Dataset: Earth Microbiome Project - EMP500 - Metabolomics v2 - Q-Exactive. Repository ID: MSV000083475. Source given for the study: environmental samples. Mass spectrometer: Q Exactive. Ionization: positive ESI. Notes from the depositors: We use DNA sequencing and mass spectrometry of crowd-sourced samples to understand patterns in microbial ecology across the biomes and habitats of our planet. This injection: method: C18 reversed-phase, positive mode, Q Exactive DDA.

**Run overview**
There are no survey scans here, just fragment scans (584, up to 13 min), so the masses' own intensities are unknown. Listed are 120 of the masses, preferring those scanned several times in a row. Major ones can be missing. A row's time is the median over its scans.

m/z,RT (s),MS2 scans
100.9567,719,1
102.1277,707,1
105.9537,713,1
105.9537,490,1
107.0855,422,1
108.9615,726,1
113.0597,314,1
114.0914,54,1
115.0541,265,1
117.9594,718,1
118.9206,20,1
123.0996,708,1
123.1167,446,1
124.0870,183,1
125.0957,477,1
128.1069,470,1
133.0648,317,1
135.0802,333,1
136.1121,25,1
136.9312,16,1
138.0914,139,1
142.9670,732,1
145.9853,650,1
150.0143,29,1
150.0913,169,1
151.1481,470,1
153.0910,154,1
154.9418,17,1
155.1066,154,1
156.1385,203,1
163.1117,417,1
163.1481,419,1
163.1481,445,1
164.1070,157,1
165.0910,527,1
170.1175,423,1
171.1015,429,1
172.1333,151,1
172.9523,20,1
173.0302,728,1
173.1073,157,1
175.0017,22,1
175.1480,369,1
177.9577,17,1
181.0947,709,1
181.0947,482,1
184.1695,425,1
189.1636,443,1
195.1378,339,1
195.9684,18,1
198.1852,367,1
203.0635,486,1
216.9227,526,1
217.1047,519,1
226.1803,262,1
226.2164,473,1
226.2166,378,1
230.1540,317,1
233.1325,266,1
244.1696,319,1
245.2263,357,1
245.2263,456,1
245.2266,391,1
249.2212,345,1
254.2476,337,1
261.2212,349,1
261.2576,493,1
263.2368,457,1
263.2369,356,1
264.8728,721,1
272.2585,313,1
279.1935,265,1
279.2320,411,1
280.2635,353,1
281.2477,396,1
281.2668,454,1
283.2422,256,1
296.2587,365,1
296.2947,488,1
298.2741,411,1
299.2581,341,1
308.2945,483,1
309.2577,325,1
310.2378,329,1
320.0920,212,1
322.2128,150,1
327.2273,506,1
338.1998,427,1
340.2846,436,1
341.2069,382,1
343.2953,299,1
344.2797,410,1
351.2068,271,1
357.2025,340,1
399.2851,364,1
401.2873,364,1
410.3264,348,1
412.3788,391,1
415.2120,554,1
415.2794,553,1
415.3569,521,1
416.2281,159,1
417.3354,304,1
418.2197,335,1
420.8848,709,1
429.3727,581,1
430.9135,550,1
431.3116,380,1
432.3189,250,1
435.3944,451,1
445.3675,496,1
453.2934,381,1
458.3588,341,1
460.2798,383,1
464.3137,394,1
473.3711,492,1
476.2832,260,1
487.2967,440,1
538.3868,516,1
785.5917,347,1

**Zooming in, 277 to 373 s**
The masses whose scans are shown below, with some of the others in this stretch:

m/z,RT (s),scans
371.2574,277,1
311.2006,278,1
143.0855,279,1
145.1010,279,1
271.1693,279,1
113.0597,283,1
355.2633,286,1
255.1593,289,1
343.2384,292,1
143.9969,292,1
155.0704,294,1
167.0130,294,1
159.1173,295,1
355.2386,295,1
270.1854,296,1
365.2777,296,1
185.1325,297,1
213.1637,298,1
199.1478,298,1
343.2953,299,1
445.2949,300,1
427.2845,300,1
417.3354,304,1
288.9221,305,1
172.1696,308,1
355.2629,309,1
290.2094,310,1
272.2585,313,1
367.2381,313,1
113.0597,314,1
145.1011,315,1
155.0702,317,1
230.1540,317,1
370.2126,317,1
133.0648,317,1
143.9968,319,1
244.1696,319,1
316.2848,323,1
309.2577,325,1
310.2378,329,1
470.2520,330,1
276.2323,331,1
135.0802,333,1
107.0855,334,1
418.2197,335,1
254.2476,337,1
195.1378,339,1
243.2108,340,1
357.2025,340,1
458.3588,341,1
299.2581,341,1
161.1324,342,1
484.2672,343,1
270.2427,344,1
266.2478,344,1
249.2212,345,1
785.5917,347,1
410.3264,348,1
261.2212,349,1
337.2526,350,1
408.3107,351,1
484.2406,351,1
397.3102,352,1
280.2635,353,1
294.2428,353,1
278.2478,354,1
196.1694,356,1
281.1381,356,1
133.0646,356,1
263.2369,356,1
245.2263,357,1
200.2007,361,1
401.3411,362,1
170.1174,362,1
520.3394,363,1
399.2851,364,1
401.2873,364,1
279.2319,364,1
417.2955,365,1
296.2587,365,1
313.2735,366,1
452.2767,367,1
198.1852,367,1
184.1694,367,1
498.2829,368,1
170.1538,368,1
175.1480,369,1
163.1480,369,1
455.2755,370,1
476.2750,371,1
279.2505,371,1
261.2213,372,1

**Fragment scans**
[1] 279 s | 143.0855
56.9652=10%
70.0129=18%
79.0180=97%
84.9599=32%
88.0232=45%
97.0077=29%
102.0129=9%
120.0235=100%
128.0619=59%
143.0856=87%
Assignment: Ion formula probably C11H11+. This spectrum alone may not be enough to confirm it. Some main peaks are unassigned, so the spectrum may be mixed.

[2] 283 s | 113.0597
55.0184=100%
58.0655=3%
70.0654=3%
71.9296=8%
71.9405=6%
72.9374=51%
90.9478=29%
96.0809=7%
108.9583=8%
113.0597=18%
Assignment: Ion C6H9O2+, likely [M+H]+ of C6H8O2; structure open. A better scan would help confirm this. (p = 0.91).
Annotated peaks: 55.0184: C3H3O+; 113.0597: precursor
Candidates for C6H8O2 [M+H]+, with the chance of each: 2-(Methoxymethyl)furan, COCc1ccco1 15%; 4-methoxy-4H-pyran, COC1C=COC=C1 4%; 3-methoxy-2-methylfuran, COc1ccoc1C 3%; other 78%

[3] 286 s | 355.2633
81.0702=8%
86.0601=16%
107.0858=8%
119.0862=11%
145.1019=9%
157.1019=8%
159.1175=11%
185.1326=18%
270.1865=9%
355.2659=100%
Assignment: Small ions: 107.0858 C8H11+, 86.0601 C4H8NO+, 81.0702 C6H9+. No formula scored well. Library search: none.

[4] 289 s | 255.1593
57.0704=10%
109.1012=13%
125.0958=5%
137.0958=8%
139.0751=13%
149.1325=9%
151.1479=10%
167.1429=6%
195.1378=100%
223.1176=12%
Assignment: Ion C14H23O4+, likely [M+H]+ of C14H22O4; structure open. (p = 0.90).
Annotated peaks: 57.0704: C4H9+; 109.1012: C8H13+; 125.0958: C8H13O+; 137.0958: C9H13O+; 139.0751: C8H11O2+; 149.1325: C11H17+; 151.1479: C11H19+; 167.1429: C11H19O+; 195.1378: C12H19O2+

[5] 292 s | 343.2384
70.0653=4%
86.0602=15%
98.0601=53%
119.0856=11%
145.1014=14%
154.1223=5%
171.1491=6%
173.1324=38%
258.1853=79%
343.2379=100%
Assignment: Ion formula probably C21H31N2O2+. A better scan would help confirm this. (p = 0.73).
Annotated peaks: 70.0653: C4H8N+; 86.0602: C4H8NO+; 98.0601: C5H8NO+; 119.0856: C9H11+; 145.1014: C11H13+; 154.1223: C9H16NO+; 171.1491: C9H19N2O+; 173.1324: C13H17+; 258.1853: C17H24NO+; 343.2379: precursor

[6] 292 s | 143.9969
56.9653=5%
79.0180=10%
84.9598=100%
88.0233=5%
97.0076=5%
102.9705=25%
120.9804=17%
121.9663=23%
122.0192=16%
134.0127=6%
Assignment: Reads as inorganic or metal-containing ion. (p = 0.80)

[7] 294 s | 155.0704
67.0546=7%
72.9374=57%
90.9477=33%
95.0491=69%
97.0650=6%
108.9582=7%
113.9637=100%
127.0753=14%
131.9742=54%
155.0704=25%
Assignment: Ion formula C8H11O3+; adduct and structure open. Some main peaks are unassigned, so the spectrum may be mixed.

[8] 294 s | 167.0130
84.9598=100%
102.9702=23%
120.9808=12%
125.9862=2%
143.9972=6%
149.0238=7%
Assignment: Reads as inorganic or metal-containing ion. (p = 0.80)

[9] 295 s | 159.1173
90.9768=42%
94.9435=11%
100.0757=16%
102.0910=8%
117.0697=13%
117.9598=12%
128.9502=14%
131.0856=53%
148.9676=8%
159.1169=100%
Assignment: Ion formula C12H15+; adduct and structure open. A better scan would help confirm this.

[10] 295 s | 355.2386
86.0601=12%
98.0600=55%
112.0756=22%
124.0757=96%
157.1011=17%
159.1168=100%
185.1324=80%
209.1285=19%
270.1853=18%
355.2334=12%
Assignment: Ion formula probably C22H31N2O2+. A better scan would help confirm this. (p = 0.72).
Annotated peaks: 86.0601: C4H8NO+; 98.0600: C5H8NO+; 112.0756: C6H10NO+; 124.0757: C7H10NO+; 157.1011: C12H13+; 159.1168: C12H15+; 185.1324: C14H17+; 209.1285: C11H17N2O2+; 270.1853: C18H24NO+

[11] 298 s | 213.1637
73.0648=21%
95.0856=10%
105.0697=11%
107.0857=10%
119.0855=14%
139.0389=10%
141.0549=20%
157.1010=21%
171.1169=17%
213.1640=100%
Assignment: Ion formula C16H21+; adduct and structure open. (p = 1.00).
Annotated peaks: 95.0856: C7H11+; 105.0697: C8H9+; 107.0857: C8H11+; 119.0855: C9H11+; 157.1010: C12H13+; 171.1169: C13H15+; 213.1640: precursor

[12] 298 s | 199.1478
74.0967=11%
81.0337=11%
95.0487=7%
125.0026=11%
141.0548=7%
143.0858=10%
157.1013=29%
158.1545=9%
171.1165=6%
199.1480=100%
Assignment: Ion formula probably C15H19+.

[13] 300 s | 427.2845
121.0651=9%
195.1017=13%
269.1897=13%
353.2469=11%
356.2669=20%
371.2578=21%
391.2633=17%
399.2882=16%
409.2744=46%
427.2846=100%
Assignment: Ion formula probably C27H39O4+. (p = 0.86).
Annotated peaks: 121.0651: C8H9O+; 195.1017: C11H15O3+; 269.1897: C19H25O+; 353.2469: C24H33O2+; 371.2578: C24H35O3+; 391.2633: C27H35O2+; 399.2882: C26H39O3+; 409.2744: C27H37O3+; 427.2846: precursor
Candidates for C27H38O4 [M+H]+, with the chance of each: CC1COC2(OC3CC4C5CC(=O)C6CC=CCC6(C)C5CCC4(C)C3C2C)C(=O)C1 26%; other 74%

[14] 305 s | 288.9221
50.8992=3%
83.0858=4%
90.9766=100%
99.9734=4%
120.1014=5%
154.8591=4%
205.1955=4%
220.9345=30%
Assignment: Reads as inorganic or metal-containing ion. A better scan would help confirm this. (p = 0.78)

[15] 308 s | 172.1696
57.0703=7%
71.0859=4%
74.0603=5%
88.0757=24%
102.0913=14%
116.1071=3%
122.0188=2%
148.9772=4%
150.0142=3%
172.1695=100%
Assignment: Likely Decanamide, CCCCCCCCCC(N)=O (C10H21NO, [M+H]+). (p = 0.72).
Annotated peaks: 57.0703: C4H9+ from *CCCC; 71.0859: C5H11+ from *CCCCC; 74.0603: C3H8NO+; 88.0757: C4H10NO+ from *CCCC(N)=O; 102.0913: C5H12NO+ from *CCCCC(N)=O; 116.1071: C6H14NO+ from *CCCCCC(N)=O; 172.1695: precursor
Candidates for C10H21NO [M+H]+, with the chance of each: Decanamide, CCCCCCCCCC(N)=O 72%; other 28%

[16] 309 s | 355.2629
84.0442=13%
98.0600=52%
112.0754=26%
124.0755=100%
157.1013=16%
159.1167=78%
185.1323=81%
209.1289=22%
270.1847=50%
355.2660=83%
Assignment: Small ions: 159.1167 C12H15+, 157.1013 C12H13+, 124.0755 C7H10NO+, 112.0754 C6H10NO+, 98.0600 C5H8NO+, 84.0442 C4H6NO+. No formula scored well. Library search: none.

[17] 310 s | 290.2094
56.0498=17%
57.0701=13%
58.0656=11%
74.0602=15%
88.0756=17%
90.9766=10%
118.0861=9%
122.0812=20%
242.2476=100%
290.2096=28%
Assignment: Small ions: 122.0812 C4H12NO3+, 118.0861 C5H12NO2+, 88.0756 C4H10NO+, 74.0602 C3H8NO+, 58.0656 C3H8N+, 57.0701 C4H9+, 56.0498 C3H6N+. No formula scored well. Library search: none.

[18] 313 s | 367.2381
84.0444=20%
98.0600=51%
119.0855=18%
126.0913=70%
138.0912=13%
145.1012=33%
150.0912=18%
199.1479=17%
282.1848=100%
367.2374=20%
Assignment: Ion formula probably C23H31N2O2+. (p = 0.66).
Annotated peaks: 84.0444: C4H6NO+; 98.0600: C5H8NO+; 119.0855: C9H11+; 126.0913: C7H12NO+; 138.0912: C8H12NO+; 145.1012: C11H13+; 150.0912: C9H12NO+; 199.1479: C15H19+; 282.1848: C19H24NO+; 367.2374: precursor

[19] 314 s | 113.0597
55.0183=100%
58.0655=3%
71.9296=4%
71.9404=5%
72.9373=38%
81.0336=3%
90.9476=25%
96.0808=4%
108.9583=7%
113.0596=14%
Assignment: Ion formula C6H9O2+; adduct and structure open. A better scan would help confirm this. (p = 0.97).
Annotated peaks: 55.0183: C3H3O+; 113.0596: precursor
Candidates for C6H10O3 [M+H-H2O]+, with the chance of each: 2-hydroxypropyl prop-2-enoate, C=CC(=O)OCC(C)O 8%; 3-hydroxypropyl prop-2-enoate, C=CC(=O)OCCCO 3%; other 89%

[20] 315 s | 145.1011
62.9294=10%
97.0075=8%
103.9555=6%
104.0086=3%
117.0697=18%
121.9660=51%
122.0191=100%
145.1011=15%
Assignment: Ion formula C11H13+; adduct and structure open. A better scan would help confirm this. Some main peaks are unassigned, so the spectrum may be mixed.

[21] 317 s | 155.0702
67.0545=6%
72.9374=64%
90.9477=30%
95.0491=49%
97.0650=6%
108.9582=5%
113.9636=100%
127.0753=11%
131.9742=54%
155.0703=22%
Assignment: Ion formula C8H11O3+; adduct and structure open. Some main peaks are unassigned, so the spectrum may be mixed.

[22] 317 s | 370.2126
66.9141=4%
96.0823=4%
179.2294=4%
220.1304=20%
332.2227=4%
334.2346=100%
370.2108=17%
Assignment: Ion formula probably C18H34ClNNaO3+. (p = 0.57).
Annotated peaks: 220.1304: C11H19NNaO2+; 334.2346: C18H33NNaO3+; 370.2108: precursor

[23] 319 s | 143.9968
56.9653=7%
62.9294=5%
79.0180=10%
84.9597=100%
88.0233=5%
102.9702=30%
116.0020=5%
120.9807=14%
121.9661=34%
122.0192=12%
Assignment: Reads as inorganic or metal-containing ion. (p = 0.80)

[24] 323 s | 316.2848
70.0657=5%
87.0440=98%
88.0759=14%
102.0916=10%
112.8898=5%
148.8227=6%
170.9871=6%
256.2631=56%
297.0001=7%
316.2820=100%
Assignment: [M+H]+ of C18H37NO3; a weak lead is 2-[dodecyl(2-hydroxyethyl)amino]ethyl acetate, CCCCCCCCCCCCN(CCO)CCOC(C)=O or something close to it. (p = 0.51).
Annotated peaks: 70.0657: C4H8N+; 87.0440: C4H7O2+; 88.0759: C4H10NO+; 102.0916: C5H12NO+; 256.2631: C16H34NO+; 316.2820: precursor
Candidates for C18H37NO3 [M+H]+, with the chance of each: 2-[dodecyl(2-hydroxyethyl)amino]ethyl acetate, CCCCCCCCCCCCN(CCO)CCOC(C)=O 35%; other 65%

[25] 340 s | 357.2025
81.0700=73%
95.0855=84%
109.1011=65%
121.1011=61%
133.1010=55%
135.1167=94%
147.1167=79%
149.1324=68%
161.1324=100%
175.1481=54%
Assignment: Ion formula probably C20H30NaO4+. A better scan would help confirm this. (p = 0.74).
Annotated peaks: 81.0700: C6H9+; 95.0855: C7H11+; 109.1011: C8H13+; 121.1011: C9H13+; 133.1010: C10H13+; 135.1167: C10H15+; 147.1167: C11H15+; 149.1324: C11H17+; 161.1324: C12H17+; 175.1481: C13H19+

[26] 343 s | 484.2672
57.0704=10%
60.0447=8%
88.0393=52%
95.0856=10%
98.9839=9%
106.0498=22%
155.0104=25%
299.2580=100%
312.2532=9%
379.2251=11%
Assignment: A weak lead: LPS 15:0, C21H42NO9P, [M+H]+. (p = 0.60).
Annotated peaks: 57.0704: C4H9+; 60.0447: C2H6NO+; 88.0393: C3H6NO2+; 95.0856: C7H11+; 98.9839: H4O4P+; 106.0498: C3H8NO3+; 155.0104: C3H8O5P+; 299.2580: C18H35O3+; 312.2532: C18H34NO3+; 379.2251: C18H36O6P+

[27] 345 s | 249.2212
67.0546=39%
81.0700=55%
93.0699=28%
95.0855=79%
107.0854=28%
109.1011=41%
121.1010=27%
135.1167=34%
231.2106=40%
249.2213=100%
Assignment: Level 3: related to the [M+H]+ ion of 2,4,6-Tri-tert-butylphenol, CC(C)(C)c1cc(C(C)(C)C)c(O)c(C(C)(C)C)c1, with -CH2 (-14.0157 Da). Ion C17H29O+, neutral C17H28O. Probably one CH2 fewer (demethylated form or lower homolog); the site is not known. Treat the relationship as a lead only.
Annotated peaks: 67.0546: C5H7+; 81.0700: C6H9+; 93.0699: C7H9+; 95.0855: C7H11+; 107.0854: C8H11+; 109.1011: C8H13+; 121.1010: C9H13+; 135.1167: C10H15+; 231.2106: C17H27+; 249.2213: precursor

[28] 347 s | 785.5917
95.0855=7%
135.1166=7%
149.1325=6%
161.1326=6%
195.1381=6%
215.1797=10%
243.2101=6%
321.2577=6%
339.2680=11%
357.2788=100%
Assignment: Ion formula C48H81O8+; adduct and structure open. (p = 1.00). Likely class: Steroids and steroid derivatives.
Annotated peaks: 95.0855: C7H11+; 135.1166: C10H15+; 149.1325: C11H17+; 161.1326: C12H17+; 195.1381: C12H19O2+; 215.1797: C16H23+; 243.2101: C18H27+; 321.2577: C24H33+; 339.2680: C24H35O+; 357.2788: C24H37O2+

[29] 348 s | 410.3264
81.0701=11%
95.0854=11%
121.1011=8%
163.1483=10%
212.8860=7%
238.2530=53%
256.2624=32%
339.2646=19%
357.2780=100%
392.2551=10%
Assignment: Ion formula probably C24H44NO4+. (p = 0.63).
Annotated peaks: 81.0701: C6H9+; 95.0854: C7H11+; 121.1011: C9H13+; 163.1483: C12H19+; 238.2530: C16H32N+; 357.2780: C24H37O2+

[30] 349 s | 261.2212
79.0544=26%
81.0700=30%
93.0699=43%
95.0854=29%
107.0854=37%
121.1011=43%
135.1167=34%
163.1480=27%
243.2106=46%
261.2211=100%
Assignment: A weak lead: FA 18:3, C18H30O2, [M+H-H2O]+. (p = 0.54).
Annotated peaks: 79.0544: C6H7+; 81.0700: C6H9+; 93.0699: C7H9+; 95.0854: C7H11+; 107.0854: C8H11+; 121.1011: C9H13+; 135.1167: C10H15+; 163.1480: C12H19+; 243.2106: C18H27+; 261.2211: precursor

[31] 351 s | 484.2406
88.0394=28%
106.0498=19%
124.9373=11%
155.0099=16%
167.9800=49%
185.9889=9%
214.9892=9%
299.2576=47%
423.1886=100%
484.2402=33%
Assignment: Small ions: 106.0498 C3H8NO3+, 88.0394 C3H6NO2+. No formula scored well. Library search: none.

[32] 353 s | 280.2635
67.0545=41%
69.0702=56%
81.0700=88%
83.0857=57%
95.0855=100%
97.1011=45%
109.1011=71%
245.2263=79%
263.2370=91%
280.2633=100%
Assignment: Ion formula C18H34NO+; adduct and structure open. (p = 1.00).
Annotated peaks: 67.0545: C5H7+; 69.0702: C5H9+; 81.0700: C6H9+; 83.0857: C6H11+; 95.0855: C7H11+; 97.1011: C7H13+; 109.1011: C8H13+; 245.2263: C18H29+; 263.2370: C18H31O+; 280.2633: precursor

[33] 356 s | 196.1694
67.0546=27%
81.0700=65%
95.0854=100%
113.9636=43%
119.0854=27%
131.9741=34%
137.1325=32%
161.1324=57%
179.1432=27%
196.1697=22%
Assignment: Ion formula C12H22NO+; adduct and structure open. May be an in-source fragment. (p = 0.98).
Annotated peaks: 67.0546: C5H7+; 81.0700: C6H9+; 95.0854: C7H11+; 119.0854: C9H11+; 137.1325: C10H17+; 161.1324: C12H17+; 179.1432: C12H19O+; 196.1697: precursor

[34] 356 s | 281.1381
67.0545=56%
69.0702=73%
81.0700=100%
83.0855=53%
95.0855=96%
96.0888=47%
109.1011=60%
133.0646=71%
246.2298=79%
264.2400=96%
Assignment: Ion C15H21O5+, likely [M+H]+ of C15H20O5; structure open. (p = 0.80).
Annotated peaks: 67.0545: C5H7+; 69.0702: C5H9+; 81.0700: C6H9+; 83.0855: C6H11+; 95.0855: C7H11+; 109.1011: C8H13+; 133.0646: C9H9O+

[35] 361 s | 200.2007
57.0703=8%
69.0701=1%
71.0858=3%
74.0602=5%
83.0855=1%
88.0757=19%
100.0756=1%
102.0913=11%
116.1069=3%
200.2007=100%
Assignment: [M+H]+ of C12H25NO; probably Dodecanamide, CCCCCCCCCCCC(N)=O or a near isomer. (p = 0.76).
Annotated peaks: 57.0703: C4H9+; 69.0701: C5H9+; 71.0858: C5H11+; 74.0602: C3H8NO+; 83.0855: C6H11+; 88.0757: C4H10NO+; 100.0756: C5H10NO+; 102.0913: C5H12NO+; 116.1069: C6H14NO+; 200.2007: precursor

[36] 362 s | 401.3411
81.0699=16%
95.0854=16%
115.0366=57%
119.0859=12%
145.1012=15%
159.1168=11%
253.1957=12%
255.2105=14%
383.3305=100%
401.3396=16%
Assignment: Ion formula probably C27H45O2+. (p = 0.88).
Annotated peaks: 81.0699: C6H9+; 95.0854: C7H11+; 119.0859: C9H11+; 145.1012: C11H13+; 159.1168: C12H15+; 255.2105: C19H27+; 383.3305: C27H43O+; 401.3396: precursor
Candidates for C27H44O2 [M+H]+, with the chance of each: 27alpha-Hydroxy-8-dehydrocholesterol, CC(CO)CCCC(C)C1CCC2C3=C(CCC21C)C1(C)CCC(O)CC1=CC3 14%; cholesta-5,7-dien-3beta,25-diol, CC(CCCC(C)(C)O)C1CCC2C3=CC=C4CC(O)CCC4(C)C3CCC21C 7%; cholesta-5,7-dien-3beta,24S-diol, CC(C)C(O)CCC(C)C1CCC2C3=CC=C4CC(O)CCC4(C)C3CCC21C 5%; other 74%

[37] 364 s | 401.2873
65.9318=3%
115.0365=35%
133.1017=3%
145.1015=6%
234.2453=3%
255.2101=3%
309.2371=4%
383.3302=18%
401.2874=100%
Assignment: [M+Na]+ of C20H42O6; a weak lead is 2-[2-[2-[2-(2-decoxyethoxy)ethoxy]ethoxy]ethoxy]ethanol, CCCCCCCCCCOCCOCCOCCOCCOCCO or something close to it. Another ion of the same compound would help confirm this. (p = 0.57).
Annotated peaks: 115.0365: C3H8NaO3+; 133.1017: C10H13+; 145.1015: C11H13+; 401.2874: precursor

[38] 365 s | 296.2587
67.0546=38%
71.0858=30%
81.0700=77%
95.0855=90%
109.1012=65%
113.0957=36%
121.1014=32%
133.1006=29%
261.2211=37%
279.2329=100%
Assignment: Ion formula C18H34NO2+; adduct and structure open. (p = 1.00).
Annotated peaks: 67.0546: C5H7+; 71.0858: C5H11+; 81.0700: C6H9+; 95.0855: C7H11+; 109.1012: C8H13+; 113.0957: C7H13O+; 121.1014: C9H13+; 133.1006: C10H13+; 261.2211: C18H29O+

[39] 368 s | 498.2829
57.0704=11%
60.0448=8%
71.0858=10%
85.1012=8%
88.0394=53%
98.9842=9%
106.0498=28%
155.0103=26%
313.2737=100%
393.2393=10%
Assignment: A weak lead: LPS 16:0, C22H44NO9P, [M+H]+. (p = 0.60).
Annotated peaks: 57.0704: C4H9+; 60.0448: C2H6NO+; 71.0858: C5H11+; 85.1012: C6H13+; 88.0394: C3H6NO2+; 98.9842: H4O4P+; 106.0498: C3H8NO3+; 155.0103: C3H8O5P+; 313.2737: C19H37O3+; 393.2393: C19H38O6P+

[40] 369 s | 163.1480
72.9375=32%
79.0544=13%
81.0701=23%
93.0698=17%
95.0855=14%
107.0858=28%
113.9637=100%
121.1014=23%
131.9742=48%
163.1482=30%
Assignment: Ion formula C12H19+; adduct and structure open. A better scan would help confirm this. Some main peaks are unassigned, so the spectrum may be mixed.

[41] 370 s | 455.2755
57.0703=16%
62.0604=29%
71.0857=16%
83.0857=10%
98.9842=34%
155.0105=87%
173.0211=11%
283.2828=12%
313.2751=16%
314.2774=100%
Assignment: Ion C21H44O8P+, likely [M+H]+ of C21H43O8P; structure open. (p = 0.89).
Annotated peaks: 57.0703: C4H9+; 71.0857: C5H11+; 83.0857: C6H11+; 98.9842: H4O4P+; 155.0105: C3H8O5P+; 173.0211: C3H10O6P+

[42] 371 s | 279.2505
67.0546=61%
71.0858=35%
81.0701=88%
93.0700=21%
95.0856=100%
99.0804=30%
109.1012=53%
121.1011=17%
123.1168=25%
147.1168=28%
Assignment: Small ions: 71.0858 C5H11+, 67.0546 C5H7+. No formula scored well. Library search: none.

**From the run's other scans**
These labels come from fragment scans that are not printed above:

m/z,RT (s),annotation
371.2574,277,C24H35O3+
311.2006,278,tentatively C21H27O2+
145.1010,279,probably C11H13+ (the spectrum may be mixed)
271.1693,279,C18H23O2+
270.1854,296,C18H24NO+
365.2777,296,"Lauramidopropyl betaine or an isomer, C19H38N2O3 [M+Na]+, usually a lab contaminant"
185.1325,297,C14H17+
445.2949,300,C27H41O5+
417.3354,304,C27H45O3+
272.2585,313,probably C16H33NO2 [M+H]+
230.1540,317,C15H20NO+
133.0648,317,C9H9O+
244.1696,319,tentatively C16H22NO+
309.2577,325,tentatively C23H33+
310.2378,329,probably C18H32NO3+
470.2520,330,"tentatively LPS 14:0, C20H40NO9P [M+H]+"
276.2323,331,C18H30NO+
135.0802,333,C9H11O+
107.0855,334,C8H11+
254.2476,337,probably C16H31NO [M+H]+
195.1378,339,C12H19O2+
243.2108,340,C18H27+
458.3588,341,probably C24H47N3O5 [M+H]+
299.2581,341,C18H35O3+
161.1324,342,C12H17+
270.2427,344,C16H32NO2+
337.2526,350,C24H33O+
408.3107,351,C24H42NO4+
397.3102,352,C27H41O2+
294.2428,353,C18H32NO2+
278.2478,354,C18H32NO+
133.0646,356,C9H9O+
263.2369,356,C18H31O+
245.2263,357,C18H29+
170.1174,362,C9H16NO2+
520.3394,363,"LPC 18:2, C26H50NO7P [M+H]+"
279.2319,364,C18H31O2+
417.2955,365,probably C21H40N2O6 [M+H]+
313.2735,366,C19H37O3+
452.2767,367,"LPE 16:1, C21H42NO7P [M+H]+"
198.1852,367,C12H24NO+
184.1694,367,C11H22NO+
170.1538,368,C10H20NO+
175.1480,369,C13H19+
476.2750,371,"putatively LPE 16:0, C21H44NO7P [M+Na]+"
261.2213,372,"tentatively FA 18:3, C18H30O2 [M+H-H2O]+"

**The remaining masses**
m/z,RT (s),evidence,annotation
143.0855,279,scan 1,tentatively C11H11+ (the spectrum may be mixed)
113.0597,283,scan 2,probably C6H8O2 [M+H]+
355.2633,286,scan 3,not assigned
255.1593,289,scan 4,probably C14H22O4 [M+H]+
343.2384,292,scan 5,tentatively C21H31N2O2+
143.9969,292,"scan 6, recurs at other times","probably an inorganic or metal-containing ion (perhaps background, or a peak's tail)"
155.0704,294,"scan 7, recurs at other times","probably C8H11O3+ (the spectrum may be mixed) (perhaps background, or a peak's tail)"
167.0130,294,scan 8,probably an inorganic or metal-containing ion
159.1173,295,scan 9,probably C12H15+
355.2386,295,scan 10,tentatively C22H31N2O2+
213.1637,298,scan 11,C16H21+
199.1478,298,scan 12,tentatively C15H19+
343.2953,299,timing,"probably [M+H]+ of the molecule that gives 365.2777 (Lauramidopropyl betaine or an isomer), usually a lab contaminant"
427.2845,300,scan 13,tentatively C27H39O4+
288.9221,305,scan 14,probably an inorganic or metal-containing ion
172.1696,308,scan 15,"likely Decanamide, C10H21NO [M+H]+"
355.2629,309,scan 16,not assigned
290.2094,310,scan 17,not assigned
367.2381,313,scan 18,tentatively C23H31N2O2+
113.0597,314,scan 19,probably C6H9O2+
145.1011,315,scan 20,probably C11H13+ (the spectrum may be mixed)
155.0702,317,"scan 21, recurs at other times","probably C8H11O3+ (the spectrum may be mixed) (perhaps background, or a peak's tail)"
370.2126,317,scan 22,tentatively C18H34ClNNaO3+
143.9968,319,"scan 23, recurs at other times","probably an inorganic or metal-containing ion (perhaps background, or a peak's tail)"
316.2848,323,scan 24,"tentatively 2-[dodecyl(2-hydroxyethyl)amino]ethyl acetate or an isomer, C18H37NO3 [M+H]+, usually a lab contaminant"
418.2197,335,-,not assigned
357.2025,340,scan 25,tentatively C20H30NaO4+
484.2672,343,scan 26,"tentatively LPS 15:0, C21H42NO9P [M+H]+"
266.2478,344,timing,probably [M+NH4]+ of the molecule that gives 249.2212 (C17H28O)
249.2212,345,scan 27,probably C17H28O [M+H]+
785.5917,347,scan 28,C48H81O8+
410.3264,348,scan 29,tentatively C24H44NO4+
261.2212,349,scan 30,"tentatively FA 18:3, C18H30O2 [M+H-H2O]+"
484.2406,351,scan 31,not assigned
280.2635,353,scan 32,C18H34NO+
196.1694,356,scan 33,C12H22NO+
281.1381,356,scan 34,probably C15H20O5 [M+H]+
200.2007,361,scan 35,"likely Dodecanamide or an isomer, C12H25NO [M+H]+, usually a lab contaminant"
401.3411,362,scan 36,tentatively C27H45O2+
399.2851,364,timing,probably [M+H-H2O]+ of the molecule that gives 417.2955 (C21H40N2O6)
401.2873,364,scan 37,"tentatively 2-[2-[2-[2-(2-decoxyethoxy)ethoxy]ethoxy]ethoxy]ethanol or an isomer, C20H42O6 [M+Na]+, usually a lab contaminant"
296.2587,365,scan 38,C18H34NO2+
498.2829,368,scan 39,"tentatively LPS 16:0, C22H44NO9P [M+H]+"
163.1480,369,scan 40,probably C12H19+ (the spectrum may be mixed)
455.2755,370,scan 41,probably C21H43O8P [M+H]+
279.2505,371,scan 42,not assigned

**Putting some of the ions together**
- At 296 s, 2 masses probably come from one molecule, Lauramidopropyl betaine or an isomer (C19H38N2O3), usually a lab contaminant: 365.2777 [M+Na]+ and 343.2953 [M+H]+.
- At 345 s, 2 masses probably come from one molecule, C17H28O: 249.2212 [M+H]+ and 266.2478 [M+NH4]+.
- At 365 s, 2 masses probably come from one molecule, C21H40N2O6: 417.2955 [M+H]+ and 399.2851 [M+H-H2O]+.